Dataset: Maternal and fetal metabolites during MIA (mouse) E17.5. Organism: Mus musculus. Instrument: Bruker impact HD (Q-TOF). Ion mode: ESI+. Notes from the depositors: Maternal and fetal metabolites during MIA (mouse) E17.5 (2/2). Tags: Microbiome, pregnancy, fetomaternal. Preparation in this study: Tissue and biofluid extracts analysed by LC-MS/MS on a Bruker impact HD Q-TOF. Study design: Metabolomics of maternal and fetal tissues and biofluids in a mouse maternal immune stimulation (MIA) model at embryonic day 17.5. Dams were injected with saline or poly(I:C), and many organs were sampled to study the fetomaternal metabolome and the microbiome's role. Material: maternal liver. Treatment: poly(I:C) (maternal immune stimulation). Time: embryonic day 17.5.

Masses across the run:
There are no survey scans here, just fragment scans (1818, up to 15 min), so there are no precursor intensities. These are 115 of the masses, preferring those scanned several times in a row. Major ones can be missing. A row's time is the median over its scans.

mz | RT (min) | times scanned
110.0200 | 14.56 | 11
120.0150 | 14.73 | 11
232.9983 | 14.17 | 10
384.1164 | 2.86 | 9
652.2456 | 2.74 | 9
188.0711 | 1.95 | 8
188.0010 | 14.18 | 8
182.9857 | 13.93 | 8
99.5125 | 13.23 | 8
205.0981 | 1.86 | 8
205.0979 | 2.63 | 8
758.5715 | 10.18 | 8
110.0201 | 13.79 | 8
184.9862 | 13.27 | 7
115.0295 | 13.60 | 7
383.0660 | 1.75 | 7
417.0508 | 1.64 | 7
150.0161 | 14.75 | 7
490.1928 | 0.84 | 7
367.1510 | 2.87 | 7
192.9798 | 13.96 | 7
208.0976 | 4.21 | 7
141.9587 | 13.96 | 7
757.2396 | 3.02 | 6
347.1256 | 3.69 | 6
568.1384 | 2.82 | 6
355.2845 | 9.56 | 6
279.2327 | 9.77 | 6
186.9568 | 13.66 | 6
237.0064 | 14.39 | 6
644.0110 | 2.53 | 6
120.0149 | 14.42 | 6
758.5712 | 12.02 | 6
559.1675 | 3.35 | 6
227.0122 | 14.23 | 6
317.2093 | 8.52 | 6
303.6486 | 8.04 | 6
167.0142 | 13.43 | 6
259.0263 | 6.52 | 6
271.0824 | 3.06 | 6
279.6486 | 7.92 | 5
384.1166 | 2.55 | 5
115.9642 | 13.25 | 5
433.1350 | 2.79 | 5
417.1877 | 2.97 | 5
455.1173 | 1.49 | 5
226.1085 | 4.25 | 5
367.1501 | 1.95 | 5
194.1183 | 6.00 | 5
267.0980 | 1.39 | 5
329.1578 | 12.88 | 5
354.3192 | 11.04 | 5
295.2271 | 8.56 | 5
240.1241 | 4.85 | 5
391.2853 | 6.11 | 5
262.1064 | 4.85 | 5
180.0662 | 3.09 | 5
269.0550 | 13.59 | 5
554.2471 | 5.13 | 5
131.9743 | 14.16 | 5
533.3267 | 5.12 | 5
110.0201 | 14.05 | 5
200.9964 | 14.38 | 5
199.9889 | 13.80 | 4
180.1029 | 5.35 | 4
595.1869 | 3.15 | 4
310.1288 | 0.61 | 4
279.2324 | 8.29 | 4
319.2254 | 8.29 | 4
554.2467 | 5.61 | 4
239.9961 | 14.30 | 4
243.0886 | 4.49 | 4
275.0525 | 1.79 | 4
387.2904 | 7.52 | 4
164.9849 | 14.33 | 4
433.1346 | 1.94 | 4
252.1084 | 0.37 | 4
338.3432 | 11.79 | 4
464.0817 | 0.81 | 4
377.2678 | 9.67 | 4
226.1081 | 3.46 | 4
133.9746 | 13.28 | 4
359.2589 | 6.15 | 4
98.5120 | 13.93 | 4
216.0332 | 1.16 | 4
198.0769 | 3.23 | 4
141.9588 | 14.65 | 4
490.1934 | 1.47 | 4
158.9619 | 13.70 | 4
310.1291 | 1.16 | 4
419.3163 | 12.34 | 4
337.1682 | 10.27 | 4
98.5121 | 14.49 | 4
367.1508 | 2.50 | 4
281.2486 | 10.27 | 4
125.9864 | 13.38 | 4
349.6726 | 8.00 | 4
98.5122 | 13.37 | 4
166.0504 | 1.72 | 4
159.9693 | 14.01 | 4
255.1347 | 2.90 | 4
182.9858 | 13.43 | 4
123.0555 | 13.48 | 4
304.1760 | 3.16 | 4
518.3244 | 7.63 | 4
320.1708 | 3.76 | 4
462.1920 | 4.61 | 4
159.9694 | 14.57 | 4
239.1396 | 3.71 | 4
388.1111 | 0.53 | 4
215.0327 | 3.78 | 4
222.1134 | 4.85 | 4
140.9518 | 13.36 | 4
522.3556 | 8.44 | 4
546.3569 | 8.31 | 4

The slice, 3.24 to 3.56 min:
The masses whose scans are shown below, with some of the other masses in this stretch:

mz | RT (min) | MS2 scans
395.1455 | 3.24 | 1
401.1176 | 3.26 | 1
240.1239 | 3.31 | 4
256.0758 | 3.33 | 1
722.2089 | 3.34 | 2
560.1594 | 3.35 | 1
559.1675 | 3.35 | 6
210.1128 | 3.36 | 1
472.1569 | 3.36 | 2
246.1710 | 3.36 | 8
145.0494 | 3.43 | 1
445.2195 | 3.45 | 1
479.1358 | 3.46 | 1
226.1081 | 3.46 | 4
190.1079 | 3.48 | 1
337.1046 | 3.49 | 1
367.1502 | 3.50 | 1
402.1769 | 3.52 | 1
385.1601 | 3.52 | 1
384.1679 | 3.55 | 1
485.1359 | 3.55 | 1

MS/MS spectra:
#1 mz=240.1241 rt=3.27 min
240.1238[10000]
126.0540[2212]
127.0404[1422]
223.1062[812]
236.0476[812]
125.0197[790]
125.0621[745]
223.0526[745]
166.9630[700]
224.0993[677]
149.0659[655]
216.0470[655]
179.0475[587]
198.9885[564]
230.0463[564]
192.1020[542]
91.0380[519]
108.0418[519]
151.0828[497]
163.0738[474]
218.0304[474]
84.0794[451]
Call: Fragments with one fitting formula: 91.0380 C3H7O3+. Formula: undetermined. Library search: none.

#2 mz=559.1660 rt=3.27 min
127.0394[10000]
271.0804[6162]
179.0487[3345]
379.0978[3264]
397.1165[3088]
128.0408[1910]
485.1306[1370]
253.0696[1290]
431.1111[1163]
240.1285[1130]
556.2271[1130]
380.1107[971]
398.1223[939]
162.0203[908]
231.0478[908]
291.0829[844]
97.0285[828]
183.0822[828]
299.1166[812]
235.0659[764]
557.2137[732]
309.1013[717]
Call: Tentative composition C24H31O15+. Estimated probability 0.59.
Peak assignments:
- 485.1306 = C21H25O13+
- 397.1165 = C18H21O10+
- 271.0804 = C12H15O7+
- 253.0696 = C12H13O6+
- 183.0822 = C13H11O+
- 179.0487 = C13H7O+
- 127.0394 = C6H7O3+
- 97.0285 = C5H5O2+

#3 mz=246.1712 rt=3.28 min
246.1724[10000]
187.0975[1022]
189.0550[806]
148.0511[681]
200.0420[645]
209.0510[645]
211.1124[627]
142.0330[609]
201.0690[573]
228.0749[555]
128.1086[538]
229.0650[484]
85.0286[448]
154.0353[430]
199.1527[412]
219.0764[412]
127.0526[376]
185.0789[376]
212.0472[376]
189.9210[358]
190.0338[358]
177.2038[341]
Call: The ion is C12H24NO4+. A better scan would help confirm this.

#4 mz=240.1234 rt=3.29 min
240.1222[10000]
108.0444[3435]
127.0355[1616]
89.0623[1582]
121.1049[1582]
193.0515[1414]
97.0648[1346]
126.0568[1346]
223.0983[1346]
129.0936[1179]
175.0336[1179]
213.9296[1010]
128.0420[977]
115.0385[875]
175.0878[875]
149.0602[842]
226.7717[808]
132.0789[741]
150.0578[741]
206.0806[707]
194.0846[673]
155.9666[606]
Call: Tentative composition C12H18NO4+.

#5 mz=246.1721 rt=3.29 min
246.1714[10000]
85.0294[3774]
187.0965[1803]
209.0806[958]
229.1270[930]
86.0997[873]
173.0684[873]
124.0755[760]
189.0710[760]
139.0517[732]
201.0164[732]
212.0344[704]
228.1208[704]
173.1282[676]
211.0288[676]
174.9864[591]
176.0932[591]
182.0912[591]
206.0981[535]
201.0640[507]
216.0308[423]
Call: The ion is C12H24NO4+. A better scan would help confirm this.

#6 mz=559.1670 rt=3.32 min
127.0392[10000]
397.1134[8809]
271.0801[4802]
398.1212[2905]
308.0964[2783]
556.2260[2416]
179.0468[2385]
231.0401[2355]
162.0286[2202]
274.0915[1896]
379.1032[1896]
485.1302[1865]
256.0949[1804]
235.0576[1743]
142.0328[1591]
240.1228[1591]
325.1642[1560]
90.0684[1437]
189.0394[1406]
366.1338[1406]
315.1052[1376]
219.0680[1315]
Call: Mass differences fit C6H10O5 to 397.1134, C6H12O6 to 379.1032. Formula: undetermined. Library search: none.

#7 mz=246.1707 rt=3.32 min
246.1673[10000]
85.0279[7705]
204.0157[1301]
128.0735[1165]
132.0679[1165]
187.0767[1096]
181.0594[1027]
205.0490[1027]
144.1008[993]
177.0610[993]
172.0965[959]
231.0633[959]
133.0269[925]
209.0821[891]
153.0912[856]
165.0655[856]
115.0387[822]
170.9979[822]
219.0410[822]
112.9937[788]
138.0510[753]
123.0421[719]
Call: Candidate ion formulas, none certain: C12H24NO4+, score 0.13. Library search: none.

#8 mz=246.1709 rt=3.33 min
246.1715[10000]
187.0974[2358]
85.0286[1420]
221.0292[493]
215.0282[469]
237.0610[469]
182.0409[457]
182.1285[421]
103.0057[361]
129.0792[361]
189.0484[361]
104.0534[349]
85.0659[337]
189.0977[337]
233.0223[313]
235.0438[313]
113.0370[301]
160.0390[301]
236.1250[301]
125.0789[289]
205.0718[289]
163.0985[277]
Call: Tentative composition C12H24NO4+.

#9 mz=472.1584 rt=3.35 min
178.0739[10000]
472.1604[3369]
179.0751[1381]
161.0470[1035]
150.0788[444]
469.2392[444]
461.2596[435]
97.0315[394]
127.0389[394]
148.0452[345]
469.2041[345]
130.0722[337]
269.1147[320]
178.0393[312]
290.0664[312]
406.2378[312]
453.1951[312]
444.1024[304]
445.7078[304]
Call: C20H22N7O7+; most likely C20H21N7O7 as [M+H]+. No structure assigned. Estimated probability 0.89.
Structure candidates for C20H21N7O7 [M+H]+, most likely first:
- 0.47 10-Formyldihydrofolate, Nc1nc2c(c(=O)[nH]1)N=C(CN(C=O)c1ccc(C(=O)NC(CCC(=O)O)C(=O)O)cc1)CN2
- 0.03 Nc1nc2c(c(=O)[nH]1)N=C(CNc1ccc(C(=O)N(C=O)C(CCC(=O)O)C(=O)O)cc1)CN2
- 0.50 none of these
Peak assignments:
- 472.1604 = C20H22N7O7+ (precursor)
- 161.0470 = C7H5N4O+

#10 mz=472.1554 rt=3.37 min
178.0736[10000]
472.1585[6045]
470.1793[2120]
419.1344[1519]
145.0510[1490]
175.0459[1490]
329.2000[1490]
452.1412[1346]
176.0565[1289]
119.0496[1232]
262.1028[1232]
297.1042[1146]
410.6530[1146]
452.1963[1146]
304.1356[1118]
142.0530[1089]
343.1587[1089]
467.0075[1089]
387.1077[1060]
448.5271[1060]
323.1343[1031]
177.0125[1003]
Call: Tentative composition C20H22N7O7+. Estimated probability 0.56.
Structure candidates for C20H21N7O7 [M+H]+, most likely first:
- 0.47 10-Formyldihydrofolate, Nc1nc2c(c(=O)[nH]1)N=C(CN(C=O)c1ccc(C(=O)NC(CCC(=O)O)C(=O)O)cc1)CN2
- 0.53 none of these
Peak assignments:
- 472.1585 = C20H22N7O7+ (precursor)
- 323.1343 = C14H19N4O5+
- 262.1028 = C9H16N3O6+
- 178.0736 = C7H8N5O+
- 175.0459 = C4H7N4O4+
- 119.0496 = C8H7O+

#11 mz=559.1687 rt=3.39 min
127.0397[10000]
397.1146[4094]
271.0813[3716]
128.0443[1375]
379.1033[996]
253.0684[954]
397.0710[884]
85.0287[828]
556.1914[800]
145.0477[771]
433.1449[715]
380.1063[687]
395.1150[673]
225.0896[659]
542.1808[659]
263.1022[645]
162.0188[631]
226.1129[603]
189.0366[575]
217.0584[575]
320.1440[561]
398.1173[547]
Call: Mass differences fit C6H10O5 to 397.1146. Fragments with one fitting formula: 85.0287 C4H5O2+. Formula: undetermined. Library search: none.

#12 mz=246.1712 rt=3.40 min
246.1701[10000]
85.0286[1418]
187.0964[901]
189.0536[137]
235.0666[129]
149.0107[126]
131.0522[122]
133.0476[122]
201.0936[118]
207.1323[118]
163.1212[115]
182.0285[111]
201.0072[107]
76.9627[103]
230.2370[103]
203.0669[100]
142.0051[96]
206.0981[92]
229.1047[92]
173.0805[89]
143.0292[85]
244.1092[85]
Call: Tentative composition C12H24NO4+. Estimated probability 0.58.
Peak assignments:
- 246.1701 = C12H24NO4+ (precursor)
- 187.0964 = C9H15O4+
- 173.0805 = C8H13O4+
- 85.0286 = C4H5O2+

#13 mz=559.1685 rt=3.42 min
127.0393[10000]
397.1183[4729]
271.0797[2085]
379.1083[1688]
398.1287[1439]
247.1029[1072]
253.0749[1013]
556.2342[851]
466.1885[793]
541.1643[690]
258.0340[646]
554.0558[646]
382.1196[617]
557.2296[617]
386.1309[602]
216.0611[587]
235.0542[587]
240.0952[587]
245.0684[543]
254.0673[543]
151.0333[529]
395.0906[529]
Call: Mass differences fit C6H10O5 to 397.1183, C6H12O6 to 379.1083. Formula: undetermined. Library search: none.

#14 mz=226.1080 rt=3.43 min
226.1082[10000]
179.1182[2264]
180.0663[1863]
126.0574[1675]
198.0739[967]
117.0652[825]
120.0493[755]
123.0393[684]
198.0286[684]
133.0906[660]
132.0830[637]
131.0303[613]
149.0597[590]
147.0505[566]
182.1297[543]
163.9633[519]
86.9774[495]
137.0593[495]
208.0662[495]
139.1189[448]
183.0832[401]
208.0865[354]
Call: Tentative composition C11H16NO4+. A better scan would help confirm this.

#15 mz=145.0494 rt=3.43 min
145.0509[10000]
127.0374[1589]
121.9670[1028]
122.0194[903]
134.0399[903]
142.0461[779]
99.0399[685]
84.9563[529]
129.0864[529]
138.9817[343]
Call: Tentative composition C6H9O4+.

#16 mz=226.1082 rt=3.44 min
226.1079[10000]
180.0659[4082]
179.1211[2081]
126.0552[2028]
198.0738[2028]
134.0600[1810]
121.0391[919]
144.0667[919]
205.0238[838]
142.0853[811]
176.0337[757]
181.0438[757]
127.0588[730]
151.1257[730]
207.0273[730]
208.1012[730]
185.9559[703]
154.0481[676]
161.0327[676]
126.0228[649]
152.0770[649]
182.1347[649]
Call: C11H16NO4+; most likely C11H15NO4 as [M+H]+. No structure assigned.

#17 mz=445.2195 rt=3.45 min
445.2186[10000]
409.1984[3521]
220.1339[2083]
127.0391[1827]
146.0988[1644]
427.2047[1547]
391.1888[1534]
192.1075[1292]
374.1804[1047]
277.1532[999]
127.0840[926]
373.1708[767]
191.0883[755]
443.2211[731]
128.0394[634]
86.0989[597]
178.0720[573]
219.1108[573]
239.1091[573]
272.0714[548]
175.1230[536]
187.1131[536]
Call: Mass differences fit 2 H2O to 409.1984, 3 H2O to 391.1888. Formula: undetermined. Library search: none.

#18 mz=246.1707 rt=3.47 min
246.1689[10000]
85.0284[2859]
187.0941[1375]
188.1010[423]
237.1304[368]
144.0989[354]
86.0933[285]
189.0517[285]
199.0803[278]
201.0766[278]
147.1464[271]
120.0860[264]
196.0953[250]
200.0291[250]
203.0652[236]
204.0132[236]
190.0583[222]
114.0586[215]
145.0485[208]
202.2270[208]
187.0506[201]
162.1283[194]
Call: The ion is C12H24NO4+. Estimated probability 0.98.
Peak assignments:
- 246.1689 = C12H24NO4+ (precursor)
- 162.1283 = C11H16N+
- 145.0485 = C6H9O4+
- 85.0284 = C4H5O2+

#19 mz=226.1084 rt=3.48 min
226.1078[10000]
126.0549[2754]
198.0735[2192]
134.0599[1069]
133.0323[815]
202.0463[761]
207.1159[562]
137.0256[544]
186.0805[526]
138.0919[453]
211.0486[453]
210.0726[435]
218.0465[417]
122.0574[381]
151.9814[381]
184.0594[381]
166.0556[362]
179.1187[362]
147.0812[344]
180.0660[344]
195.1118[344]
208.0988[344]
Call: Tentative composition C11H16NO4+. A better scan would help confirm this.

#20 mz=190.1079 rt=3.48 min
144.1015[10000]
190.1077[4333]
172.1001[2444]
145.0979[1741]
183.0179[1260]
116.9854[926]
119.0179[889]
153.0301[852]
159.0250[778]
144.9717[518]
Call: The ion is C8H16NO4+. Estimated probability 0.97. Likely class: Carboxylic acids and derivatives.
Peak assignments:
- 190.1077 = C8H16NO4+ (precursor)
- 144.1015 = C7H14NO2+

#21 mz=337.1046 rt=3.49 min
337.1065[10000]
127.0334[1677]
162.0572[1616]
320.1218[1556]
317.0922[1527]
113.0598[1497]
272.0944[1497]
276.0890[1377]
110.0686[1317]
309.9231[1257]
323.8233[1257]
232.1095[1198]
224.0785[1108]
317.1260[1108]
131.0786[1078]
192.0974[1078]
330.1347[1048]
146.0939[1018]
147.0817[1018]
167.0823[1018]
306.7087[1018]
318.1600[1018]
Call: Tentative composition C18H18NaO5+. Another ion of the same compound would help confirm this.

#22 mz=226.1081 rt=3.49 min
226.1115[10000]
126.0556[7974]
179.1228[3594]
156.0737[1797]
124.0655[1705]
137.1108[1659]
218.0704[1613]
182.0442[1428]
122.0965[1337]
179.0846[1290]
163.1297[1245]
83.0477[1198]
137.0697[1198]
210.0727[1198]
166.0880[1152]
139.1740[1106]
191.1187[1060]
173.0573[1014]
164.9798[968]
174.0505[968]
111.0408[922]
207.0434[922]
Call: Mass differences fit C2H4O2 to 166.0880. Fragments with one fitting formula: 122.0965 C8H12N+. Formula: undetermined. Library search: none.

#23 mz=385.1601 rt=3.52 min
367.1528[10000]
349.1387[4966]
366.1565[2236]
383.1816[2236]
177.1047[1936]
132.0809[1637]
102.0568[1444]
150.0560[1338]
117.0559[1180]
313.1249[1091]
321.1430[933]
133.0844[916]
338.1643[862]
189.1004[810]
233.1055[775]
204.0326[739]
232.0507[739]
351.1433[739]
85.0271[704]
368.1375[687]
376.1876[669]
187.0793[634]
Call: Mass differences fit 2 H2O to 349.1387. Fragments with one fitting formula: 132.0809 C9H10N+. Formula: undetermined. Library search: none.

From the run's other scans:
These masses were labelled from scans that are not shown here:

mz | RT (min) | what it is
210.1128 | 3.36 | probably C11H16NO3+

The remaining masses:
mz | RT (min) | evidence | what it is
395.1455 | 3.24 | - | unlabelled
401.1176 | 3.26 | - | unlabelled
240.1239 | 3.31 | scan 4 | tentatively C12H18NO4+
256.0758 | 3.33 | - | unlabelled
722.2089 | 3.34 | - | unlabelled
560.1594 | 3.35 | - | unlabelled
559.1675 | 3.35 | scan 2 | tentatively C24H31O15+
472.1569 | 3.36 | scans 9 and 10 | probably C20H21N7O7 [M+H]+
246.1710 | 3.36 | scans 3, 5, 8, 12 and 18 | probably C12H24NO4+
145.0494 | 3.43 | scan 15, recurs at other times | tentatively C6H9O4+ (perhaps background, or a peak's tail)
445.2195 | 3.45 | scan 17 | unlabelled
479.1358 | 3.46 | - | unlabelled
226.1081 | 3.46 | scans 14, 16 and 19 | probably C11H15NO4 [M+H]+
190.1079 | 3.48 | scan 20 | C8H16NO4+
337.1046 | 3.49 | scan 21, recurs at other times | tentatively C18H18NaO5+ (perhaps background, or a peak's tail)
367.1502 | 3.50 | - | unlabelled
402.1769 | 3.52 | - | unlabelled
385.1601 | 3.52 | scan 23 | unlabelled
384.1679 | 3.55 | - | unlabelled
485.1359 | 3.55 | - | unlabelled